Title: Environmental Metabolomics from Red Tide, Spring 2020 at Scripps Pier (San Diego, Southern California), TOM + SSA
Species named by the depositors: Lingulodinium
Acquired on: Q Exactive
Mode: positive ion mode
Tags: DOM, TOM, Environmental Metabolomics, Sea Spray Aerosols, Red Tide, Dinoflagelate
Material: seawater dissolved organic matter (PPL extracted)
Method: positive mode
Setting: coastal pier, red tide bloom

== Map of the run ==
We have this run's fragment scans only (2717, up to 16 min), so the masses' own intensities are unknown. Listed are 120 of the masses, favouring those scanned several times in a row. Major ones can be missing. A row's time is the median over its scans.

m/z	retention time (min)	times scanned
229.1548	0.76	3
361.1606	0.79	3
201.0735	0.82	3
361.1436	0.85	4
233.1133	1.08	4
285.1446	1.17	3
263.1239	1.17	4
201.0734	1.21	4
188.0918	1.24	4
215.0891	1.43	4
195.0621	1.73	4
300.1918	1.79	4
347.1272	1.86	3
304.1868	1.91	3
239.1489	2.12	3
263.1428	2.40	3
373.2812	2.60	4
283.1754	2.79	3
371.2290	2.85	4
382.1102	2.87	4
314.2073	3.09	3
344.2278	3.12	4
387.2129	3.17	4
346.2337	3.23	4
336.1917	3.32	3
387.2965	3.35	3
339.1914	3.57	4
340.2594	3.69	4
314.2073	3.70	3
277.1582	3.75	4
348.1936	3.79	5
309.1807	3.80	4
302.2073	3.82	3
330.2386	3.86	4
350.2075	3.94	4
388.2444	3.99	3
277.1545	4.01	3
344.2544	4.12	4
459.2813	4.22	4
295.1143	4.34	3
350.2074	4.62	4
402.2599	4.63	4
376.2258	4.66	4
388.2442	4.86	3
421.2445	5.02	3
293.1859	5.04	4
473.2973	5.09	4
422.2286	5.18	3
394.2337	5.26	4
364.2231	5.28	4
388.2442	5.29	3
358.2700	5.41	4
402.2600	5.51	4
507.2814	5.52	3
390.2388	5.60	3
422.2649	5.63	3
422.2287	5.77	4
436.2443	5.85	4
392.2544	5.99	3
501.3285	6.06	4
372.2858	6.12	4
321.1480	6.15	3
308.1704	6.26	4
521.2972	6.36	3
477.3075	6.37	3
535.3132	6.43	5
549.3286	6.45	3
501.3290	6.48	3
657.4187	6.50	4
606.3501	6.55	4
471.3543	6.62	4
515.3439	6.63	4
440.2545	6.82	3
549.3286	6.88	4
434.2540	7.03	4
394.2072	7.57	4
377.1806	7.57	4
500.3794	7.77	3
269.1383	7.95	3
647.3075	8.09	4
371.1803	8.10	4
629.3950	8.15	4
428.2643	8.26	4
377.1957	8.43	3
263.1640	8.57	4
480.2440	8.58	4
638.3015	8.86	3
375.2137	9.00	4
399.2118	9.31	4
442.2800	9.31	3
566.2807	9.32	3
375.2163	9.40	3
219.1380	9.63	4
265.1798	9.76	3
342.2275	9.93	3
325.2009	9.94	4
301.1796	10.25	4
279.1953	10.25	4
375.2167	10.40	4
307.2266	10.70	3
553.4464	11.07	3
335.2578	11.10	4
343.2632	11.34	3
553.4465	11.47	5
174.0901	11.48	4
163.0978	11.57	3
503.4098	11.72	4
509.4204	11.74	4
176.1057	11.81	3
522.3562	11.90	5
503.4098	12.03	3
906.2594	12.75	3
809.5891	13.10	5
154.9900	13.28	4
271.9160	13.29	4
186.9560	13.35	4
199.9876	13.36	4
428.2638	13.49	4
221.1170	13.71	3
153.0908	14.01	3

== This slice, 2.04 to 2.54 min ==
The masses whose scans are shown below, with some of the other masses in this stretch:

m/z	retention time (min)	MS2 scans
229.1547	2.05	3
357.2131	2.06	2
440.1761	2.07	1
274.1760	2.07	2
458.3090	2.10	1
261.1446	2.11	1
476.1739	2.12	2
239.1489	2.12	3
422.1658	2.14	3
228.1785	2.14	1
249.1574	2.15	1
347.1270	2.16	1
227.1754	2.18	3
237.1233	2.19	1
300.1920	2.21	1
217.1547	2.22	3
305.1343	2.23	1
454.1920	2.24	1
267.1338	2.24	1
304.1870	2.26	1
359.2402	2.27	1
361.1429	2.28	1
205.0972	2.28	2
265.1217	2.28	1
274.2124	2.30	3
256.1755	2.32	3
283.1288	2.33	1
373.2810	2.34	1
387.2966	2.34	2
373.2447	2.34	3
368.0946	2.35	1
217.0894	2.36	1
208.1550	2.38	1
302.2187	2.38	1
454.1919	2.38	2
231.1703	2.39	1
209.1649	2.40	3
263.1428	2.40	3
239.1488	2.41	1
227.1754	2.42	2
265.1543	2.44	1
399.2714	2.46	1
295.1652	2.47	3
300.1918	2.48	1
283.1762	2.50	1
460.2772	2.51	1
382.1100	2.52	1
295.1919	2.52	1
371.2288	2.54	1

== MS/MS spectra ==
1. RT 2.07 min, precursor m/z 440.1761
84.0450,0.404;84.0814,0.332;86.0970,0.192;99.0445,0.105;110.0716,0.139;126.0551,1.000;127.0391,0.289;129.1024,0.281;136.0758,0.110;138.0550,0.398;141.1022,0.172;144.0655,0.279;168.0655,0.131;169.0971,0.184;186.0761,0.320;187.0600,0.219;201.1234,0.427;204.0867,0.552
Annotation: Assigned ions: 204.0867 C8H14NO5+, 126.0551 C6H8NO2+. Ion C17H30NO12+, likely [M+H]+ of C17H29NO12; structure open.

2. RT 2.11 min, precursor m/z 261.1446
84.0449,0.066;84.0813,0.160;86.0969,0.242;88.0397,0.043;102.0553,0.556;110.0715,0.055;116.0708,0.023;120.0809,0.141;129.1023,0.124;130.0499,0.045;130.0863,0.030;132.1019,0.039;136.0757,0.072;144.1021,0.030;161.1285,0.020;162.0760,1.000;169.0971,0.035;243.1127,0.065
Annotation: Assigned product ions: 162.0760 C6H12NO4+, 102.0553 C4H8NO2+. Ion C11H21N2O5+, likely [M+H]+ of C11H20N2O5; structure open.

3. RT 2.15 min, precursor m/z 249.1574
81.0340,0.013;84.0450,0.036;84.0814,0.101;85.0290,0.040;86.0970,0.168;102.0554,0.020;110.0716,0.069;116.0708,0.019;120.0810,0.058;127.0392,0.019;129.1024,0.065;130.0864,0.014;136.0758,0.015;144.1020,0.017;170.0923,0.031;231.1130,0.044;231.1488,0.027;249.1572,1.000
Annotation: Ion C12H22N2NaO2+, likely [M+Na]+ of C12H22N2O2; structure open. This ion alone may not settle the call.

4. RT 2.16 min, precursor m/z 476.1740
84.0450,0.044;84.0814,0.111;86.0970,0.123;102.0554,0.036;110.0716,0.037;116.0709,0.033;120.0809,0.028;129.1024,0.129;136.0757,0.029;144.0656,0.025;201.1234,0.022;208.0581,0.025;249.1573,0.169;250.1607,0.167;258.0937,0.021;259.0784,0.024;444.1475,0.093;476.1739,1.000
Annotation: Ion C18H31NNaO12+, likely [M+Na]+ of C18H31NO12; structure open. This ion alone may not settle the call.

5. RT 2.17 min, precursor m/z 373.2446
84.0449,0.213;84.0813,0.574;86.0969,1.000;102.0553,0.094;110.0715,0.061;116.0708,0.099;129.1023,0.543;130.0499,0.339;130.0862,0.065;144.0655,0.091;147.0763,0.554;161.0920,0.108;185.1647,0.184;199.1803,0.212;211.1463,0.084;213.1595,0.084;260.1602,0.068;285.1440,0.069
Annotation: Tentatively Ile-Ile-Gln, CCC(C)C(N)C(=O)NC(C(=O)NC(CCC(N)=O)C(=O)O)C(C)CC or a related isomer (C17H32N4O5, [M+H]+).
Candidates for C17H32N4O5 [M+H]+, with the chance of each: Ile-Ile-Gln, CCC(C)C(N)C(=O)NC(C(=O)NC(CCC(N)=O)C(=O)O)C(C)CC (16%); Ile-Leu-Gln, CCC(C)C(N)C(=O)NC(CC(C)C)C(=O)NC(CCC(N)=O)C(=O)O (5%); Leu-Ile-Gln, CCC(C)C(NC(=O)C(N)CC(C)C)C(=O)NC(CCC(N)=O)C(=O)O (4%); Leu-Leu-Gln, CC(C)CC(N)C(=O)NC(CC(C)C)C(=O)NC(CCC(N)=O)C(=O)O (4%); other (71%)

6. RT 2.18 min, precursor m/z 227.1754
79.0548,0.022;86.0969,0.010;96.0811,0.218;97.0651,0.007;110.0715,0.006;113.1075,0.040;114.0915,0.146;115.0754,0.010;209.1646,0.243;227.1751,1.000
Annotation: Composition C12H23N2O2+; not identified further.

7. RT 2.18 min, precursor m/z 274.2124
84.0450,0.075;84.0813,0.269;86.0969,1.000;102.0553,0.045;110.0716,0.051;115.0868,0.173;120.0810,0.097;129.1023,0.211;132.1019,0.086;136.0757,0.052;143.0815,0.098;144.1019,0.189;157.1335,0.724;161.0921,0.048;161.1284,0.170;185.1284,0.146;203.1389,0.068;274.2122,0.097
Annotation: Ion C13H28N3O3+, likely [M+H]+ of C13H27N3O3; structure open. Class: Carboxylic acids and derivatives.

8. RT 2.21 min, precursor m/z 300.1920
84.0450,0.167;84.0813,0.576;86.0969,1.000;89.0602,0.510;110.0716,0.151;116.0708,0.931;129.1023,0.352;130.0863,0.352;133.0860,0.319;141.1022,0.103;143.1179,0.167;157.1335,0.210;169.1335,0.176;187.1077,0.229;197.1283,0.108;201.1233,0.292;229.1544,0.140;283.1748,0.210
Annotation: Ion C14H26N3O4+, likely [M+H]+ of C14H25N3O4; structure open.

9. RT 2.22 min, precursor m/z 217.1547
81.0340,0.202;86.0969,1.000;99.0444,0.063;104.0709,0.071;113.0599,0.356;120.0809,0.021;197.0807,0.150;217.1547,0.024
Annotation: Ion C10H21N2O3+, likely [M+H]+ of C10H20N2O3; structure open.

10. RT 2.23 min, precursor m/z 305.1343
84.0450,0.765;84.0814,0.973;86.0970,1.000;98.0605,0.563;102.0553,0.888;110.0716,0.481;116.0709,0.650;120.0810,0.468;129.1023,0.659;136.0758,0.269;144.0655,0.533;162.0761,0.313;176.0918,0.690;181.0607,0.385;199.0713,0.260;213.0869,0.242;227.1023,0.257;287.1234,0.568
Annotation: Ion C12H21N2O7+, likely [M+H]+ of C12H20N2O7; structure open. Class: Carboxylic acids and derivatives.

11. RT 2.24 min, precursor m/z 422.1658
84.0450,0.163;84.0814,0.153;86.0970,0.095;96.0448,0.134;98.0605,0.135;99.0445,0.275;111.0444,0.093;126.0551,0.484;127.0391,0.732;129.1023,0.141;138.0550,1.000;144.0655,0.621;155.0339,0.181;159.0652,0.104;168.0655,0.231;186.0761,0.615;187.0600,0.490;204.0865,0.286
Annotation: Fragments: 144.0655 C6H10NO3+, 138.0550 C7H8NO2+, 127.0391 C6H7O3+. Composition C17H28NO11+; not identified further.

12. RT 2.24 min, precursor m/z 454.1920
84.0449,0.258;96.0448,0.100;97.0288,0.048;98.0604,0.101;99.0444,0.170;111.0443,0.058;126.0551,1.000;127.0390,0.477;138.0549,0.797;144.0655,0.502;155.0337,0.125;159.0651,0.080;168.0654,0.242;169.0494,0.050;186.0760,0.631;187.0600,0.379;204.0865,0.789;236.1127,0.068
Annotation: Assigned product ions: 204.0865 C8H14NO5+, 186.0760 C8H12NO4+, 144.0655 C6H10NO3+, 138.0549 C7H8NO2+, 127.0390 C6H7O3+, 126.0551 C6H8NO2+. Composition C18H32NO12+; not identified further.

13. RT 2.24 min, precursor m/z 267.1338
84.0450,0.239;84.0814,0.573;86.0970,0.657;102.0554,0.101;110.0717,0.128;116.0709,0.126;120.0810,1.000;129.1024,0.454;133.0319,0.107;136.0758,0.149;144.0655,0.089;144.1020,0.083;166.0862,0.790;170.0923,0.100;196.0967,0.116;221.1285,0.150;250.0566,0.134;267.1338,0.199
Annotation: Neutral losses: CH2O2 to 221.1285. [M+H]+ of C13H18N2O4; probably H-Thr-Phe-OH, CC(O)C(N)C(=O)NC(Cc1ccccc1)C(=O)O or a near isomer.
Candidates for C13H18N2O4 [M+H]+, with the chance of each: H-Thr-Phe-OH, CC(O)C(N)C(=O)NC(Cc1ccccc1)C(=O)O (28%); other (72%)

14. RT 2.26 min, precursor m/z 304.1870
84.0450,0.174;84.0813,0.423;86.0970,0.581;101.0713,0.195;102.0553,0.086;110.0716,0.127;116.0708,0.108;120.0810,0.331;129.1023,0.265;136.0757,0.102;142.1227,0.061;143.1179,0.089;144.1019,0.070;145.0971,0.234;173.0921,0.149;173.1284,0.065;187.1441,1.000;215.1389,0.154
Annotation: Ion C13H26N3O5+, likely [M+H]+ of C13H25N3O5; structure open.

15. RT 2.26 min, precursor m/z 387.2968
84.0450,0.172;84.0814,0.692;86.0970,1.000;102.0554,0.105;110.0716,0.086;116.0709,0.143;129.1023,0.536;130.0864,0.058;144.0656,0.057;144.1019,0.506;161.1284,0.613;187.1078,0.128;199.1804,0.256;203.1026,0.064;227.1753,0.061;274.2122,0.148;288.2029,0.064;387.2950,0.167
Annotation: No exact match. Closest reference: isoleucylisoleucyllysine, CCC(C)C(N)C(=O)NC(C(=O)NC(CCCCN)C(=O)O)C(C)CC ([M+H]+ 373.2809), shifted by +14.0157 (+CH2). Formula C19H38N4O4, [M+H]+. Most simply one more CH2 (methylated form or homolog), position undetermined. The scaffold is a hypothesis.

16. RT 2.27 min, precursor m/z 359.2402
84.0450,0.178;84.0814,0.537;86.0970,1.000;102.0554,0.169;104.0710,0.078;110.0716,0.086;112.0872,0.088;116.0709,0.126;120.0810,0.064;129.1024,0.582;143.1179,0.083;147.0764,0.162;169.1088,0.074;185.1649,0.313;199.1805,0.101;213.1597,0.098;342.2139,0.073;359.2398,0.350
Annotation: Assigned ions: 129.1024 C6H13N2O+, 86.0970 C5H12N+. Ion C15H31N6O4+, likely [M+H]+ of C15H30N6O4; structure open.

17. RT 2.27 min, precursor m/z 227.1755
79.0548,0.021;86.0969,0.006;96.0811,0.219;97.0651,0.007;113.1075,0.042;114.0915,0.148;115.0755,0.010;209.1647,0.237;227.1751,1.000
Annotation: Composition C12H23N2O2+; not identified further.

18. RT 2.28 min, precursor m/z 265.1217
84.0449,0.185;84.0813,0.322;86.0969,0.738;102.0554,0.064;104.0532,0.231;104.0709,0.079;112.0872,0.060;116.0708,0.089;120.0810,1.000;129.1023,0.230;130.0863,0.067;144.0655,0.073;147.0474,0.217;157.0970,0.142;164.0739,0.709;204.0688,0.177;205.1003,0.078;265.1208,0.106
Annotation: Ion C10H21N2O4S+, likely [M+H]+ of C10H20N2O4S; structure open. Class: Carboxylic acids and derivatives.

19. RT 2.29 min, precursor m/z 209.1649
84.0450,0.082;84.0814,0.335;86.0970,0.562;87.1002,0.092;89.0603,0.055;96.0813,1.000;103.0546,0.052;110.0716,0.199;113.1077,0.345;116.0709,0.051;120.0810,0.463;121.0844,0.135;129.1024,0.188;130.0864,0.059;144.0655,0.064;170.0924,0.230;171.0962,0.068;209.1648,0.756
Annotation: Assigned product ions: 96.0813 C6H10N+, 86.0970 C5H12N+. Composition C12H21N2O+; not identified further.

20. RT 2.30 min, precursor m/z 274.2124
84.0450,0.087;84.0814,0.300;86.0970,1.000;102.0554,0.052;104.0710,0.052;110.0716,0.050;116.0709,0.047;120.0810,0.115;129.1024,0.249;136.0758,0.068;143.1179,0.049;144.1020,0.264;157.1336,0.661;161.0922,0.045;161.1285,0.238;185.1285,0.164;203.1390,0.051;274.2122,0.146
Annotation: Ion C13H28N3O3+, likely [M+H]+ of C13H27N3O3; structure open.

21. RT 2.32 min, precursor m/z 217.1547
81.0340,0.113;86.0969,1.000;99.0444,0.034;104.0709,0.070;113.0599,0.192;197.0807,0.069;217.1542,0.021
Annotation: Ion C10H21N2O3+, likely [M+H]+ of C10H20N2O3; structure open.

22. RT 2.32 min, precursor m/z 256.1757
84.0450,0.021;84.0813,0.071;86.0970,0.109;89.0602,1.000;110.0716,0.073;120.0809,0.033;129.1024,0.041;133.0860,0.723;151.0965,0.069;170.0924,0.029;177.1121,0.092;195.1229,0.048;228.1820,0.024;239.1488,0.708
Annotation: pentaethylene glycol, OCCOCCOCCOCCOCCO; C10H22O6, [M+NH4]+. No standard was run.
Candidates for C10H22O6 [M+NH4]+, with the chance of each: pentaethylene glycol, OCCOCCOCCOCCOCCO (90%); other (10%)

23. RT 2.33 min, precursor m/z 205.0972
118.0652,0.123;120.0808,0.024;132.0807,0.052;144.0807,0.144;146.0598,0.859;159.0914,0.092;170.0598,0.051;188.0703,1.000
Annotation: Level 2: Tryptophan | C11H12N2O2 | [M+H]+ | NC(Cc1c[nH]c2ccccc12)C(=O)O Could also be O=C(O)CNCc1c[nH]c2ccccc12.

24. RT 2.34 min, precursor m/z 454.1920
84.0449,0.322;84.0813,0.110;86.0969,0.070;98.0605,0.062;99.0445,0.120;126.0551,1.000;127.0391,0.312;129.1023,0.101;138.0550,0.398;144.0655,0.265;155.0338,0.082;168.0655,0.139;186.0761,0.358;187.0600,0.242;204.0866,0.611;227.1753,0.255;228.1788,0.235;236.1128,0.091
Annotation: Composition C18H32NO12+; not identified further.

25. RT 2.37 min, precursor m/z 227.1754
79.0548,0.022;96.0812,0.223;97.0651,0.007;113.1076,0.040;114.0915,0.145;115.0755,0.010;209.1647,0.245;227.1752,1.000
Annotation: Composition C12H23N2O2+; not identified further.

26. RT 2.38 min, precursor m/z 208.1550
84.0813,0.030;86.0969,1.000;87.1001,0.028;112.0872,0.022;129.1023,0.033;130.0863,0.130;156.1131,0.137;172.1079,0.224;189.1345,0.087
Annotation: Fragments with one fitting formula: 86.0969 C5H12N+. Candidate ion formulas, none certain: C9H22NO4+ 0.30.

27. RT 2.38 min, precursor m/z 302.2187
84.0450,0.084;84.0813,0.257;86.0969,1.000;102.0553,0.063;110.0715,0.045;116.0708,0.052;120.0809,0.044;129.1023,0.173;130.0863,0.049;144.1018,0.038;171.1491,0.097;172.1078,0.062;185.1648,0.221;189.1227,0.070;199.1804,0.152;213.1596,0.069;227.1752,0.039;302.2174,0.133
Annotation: Ion C13H28N5O3+, likely [M+H]+ of C13H27N5O3; structure open.

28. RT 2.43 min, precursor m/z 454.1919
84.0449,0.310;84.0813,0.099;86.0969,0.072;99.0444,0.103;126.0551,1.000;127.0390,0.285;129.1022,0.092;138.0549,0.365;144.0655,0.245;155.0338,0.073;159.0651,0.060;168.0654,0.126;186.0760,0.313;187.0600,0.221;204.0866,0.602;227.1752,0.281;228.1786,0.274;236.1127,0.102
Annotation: Composition C18H32NO12+; not identified further. Class: Organooxygen compounds.

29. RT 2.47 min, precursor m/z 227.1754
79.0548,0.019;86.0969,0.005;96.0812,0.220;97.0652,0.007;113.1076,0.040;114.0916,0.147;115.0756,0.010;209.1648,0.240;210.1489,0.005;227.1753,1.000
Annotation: Composition C12H23N2O2+; not identified further.

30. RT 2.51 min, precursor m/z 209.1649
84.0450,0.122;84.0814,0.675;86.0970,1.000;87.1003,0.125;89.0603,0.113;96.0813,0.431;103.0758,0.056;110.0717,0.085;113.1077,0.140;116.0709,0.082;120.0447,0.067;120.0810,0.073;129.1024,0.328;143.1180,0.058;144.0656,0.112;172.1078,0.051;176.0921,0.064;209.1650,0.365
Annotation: Peaks explained: 129.1024 C6H13N2O+, 113.1077 C6H13N2+, 96.0813 C6H10N+, 86.0970 C5H12N+, 84.0814 C5H10N+, 84.0450 C4H6NO+. Composition C12H21N2O+; not identified further.

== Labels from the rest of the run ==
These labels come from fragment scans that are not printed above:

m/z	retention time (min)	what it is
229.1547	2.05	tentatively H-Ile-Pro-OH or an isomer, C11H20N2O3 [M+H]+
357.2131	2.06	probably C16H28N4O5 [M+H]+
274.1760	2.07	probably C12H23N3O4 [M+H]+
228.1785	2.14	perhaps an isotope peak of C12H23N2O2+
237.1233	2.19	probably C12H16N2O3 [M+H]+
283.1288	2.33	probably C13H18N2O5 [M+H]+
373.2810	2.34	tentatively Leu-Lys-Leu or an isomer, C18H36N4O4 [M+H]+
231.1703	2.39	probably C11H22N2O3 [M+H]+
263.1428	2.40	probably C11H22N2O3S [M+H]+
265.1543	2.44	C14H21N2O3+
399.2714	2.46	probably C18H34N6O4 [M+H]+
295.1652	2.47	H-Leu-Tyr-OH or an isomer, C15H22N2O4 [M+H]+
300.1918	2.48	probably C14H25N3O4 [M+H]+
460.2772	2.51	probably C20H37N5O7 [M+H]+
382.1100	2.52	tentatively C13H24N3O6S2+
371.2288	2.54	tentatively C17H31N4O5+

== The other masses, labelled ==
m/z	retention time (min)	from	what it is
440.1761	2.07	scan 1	probably C17H29NO12 [M+H]+
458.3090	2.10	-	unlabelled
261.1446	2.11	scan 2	probably C11H20N2O5 [M+H]+
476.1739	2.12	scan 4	probably C18H31NO12 [M+Na]+
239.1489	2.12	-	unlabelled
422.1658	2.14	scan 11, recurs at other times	C17H28NO11+ (perhaps background, or a peak's tail)
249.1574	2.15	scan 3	probably C12H22N2O2 [M+Na]+
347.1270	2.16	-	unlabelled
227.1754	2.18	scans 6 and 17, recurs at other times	C12H23N2O2+ (perhaps background, or a peak's tail)
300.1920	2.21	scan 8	probably C14H25N3O4 [M+H]+
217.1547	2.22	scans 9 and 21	probably C10H20N2O3 [M+H]+
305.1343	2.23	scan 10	probably C12H20N2O7 [M+H]+
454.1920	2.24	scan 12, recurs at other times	C18H32NO12+ (perhaps background, or a peak's tail)
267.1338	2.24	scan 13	likely H-Thr-Phe-OH or an isomer, C13H18N2O4 [M+H]+
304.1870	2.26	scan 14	probably C13H25N3O5 [M+H]+
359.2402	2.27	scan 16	probably C15H30N6O4 [M+H]+
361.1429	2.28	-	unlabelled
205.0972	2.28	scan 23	putatively Tryptophan or an isomer, C11H12N2O2 [M+H]+
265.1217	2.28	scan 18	probably C10H20N2O4S [M+H]+
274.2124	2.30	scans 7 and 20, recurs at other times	probably C13H27N3O3 [M+H]+ (perhaps background, or a peak's tail)
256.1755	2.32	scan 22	pentaethylene glycol, C10H22O6 [M+NH4]+, usually a lab contaminant
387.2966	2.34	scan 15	probably C19H38N4O4 [M+H]+
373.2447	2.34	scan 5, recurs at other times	tentatively Ile-Ile-Gln or an isomer, C17H32N4O5 [M+H]+ (perhaps background, or a peak's tail)
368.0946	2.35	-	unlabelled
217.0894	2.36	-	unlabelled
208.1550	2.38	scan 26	unlabelled
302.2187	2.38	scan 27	probably C13H27N5O3 [M+H]+
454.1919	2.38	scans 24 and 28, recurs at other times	C18H32NO12+ (perhaps background, or a peak's tail)
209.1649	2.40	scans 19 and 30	C12H21N2O+
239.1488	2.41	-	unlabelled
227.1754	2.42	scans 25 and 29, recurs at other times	C12H23N2O2+ (perhaps background, or a peak's tail)
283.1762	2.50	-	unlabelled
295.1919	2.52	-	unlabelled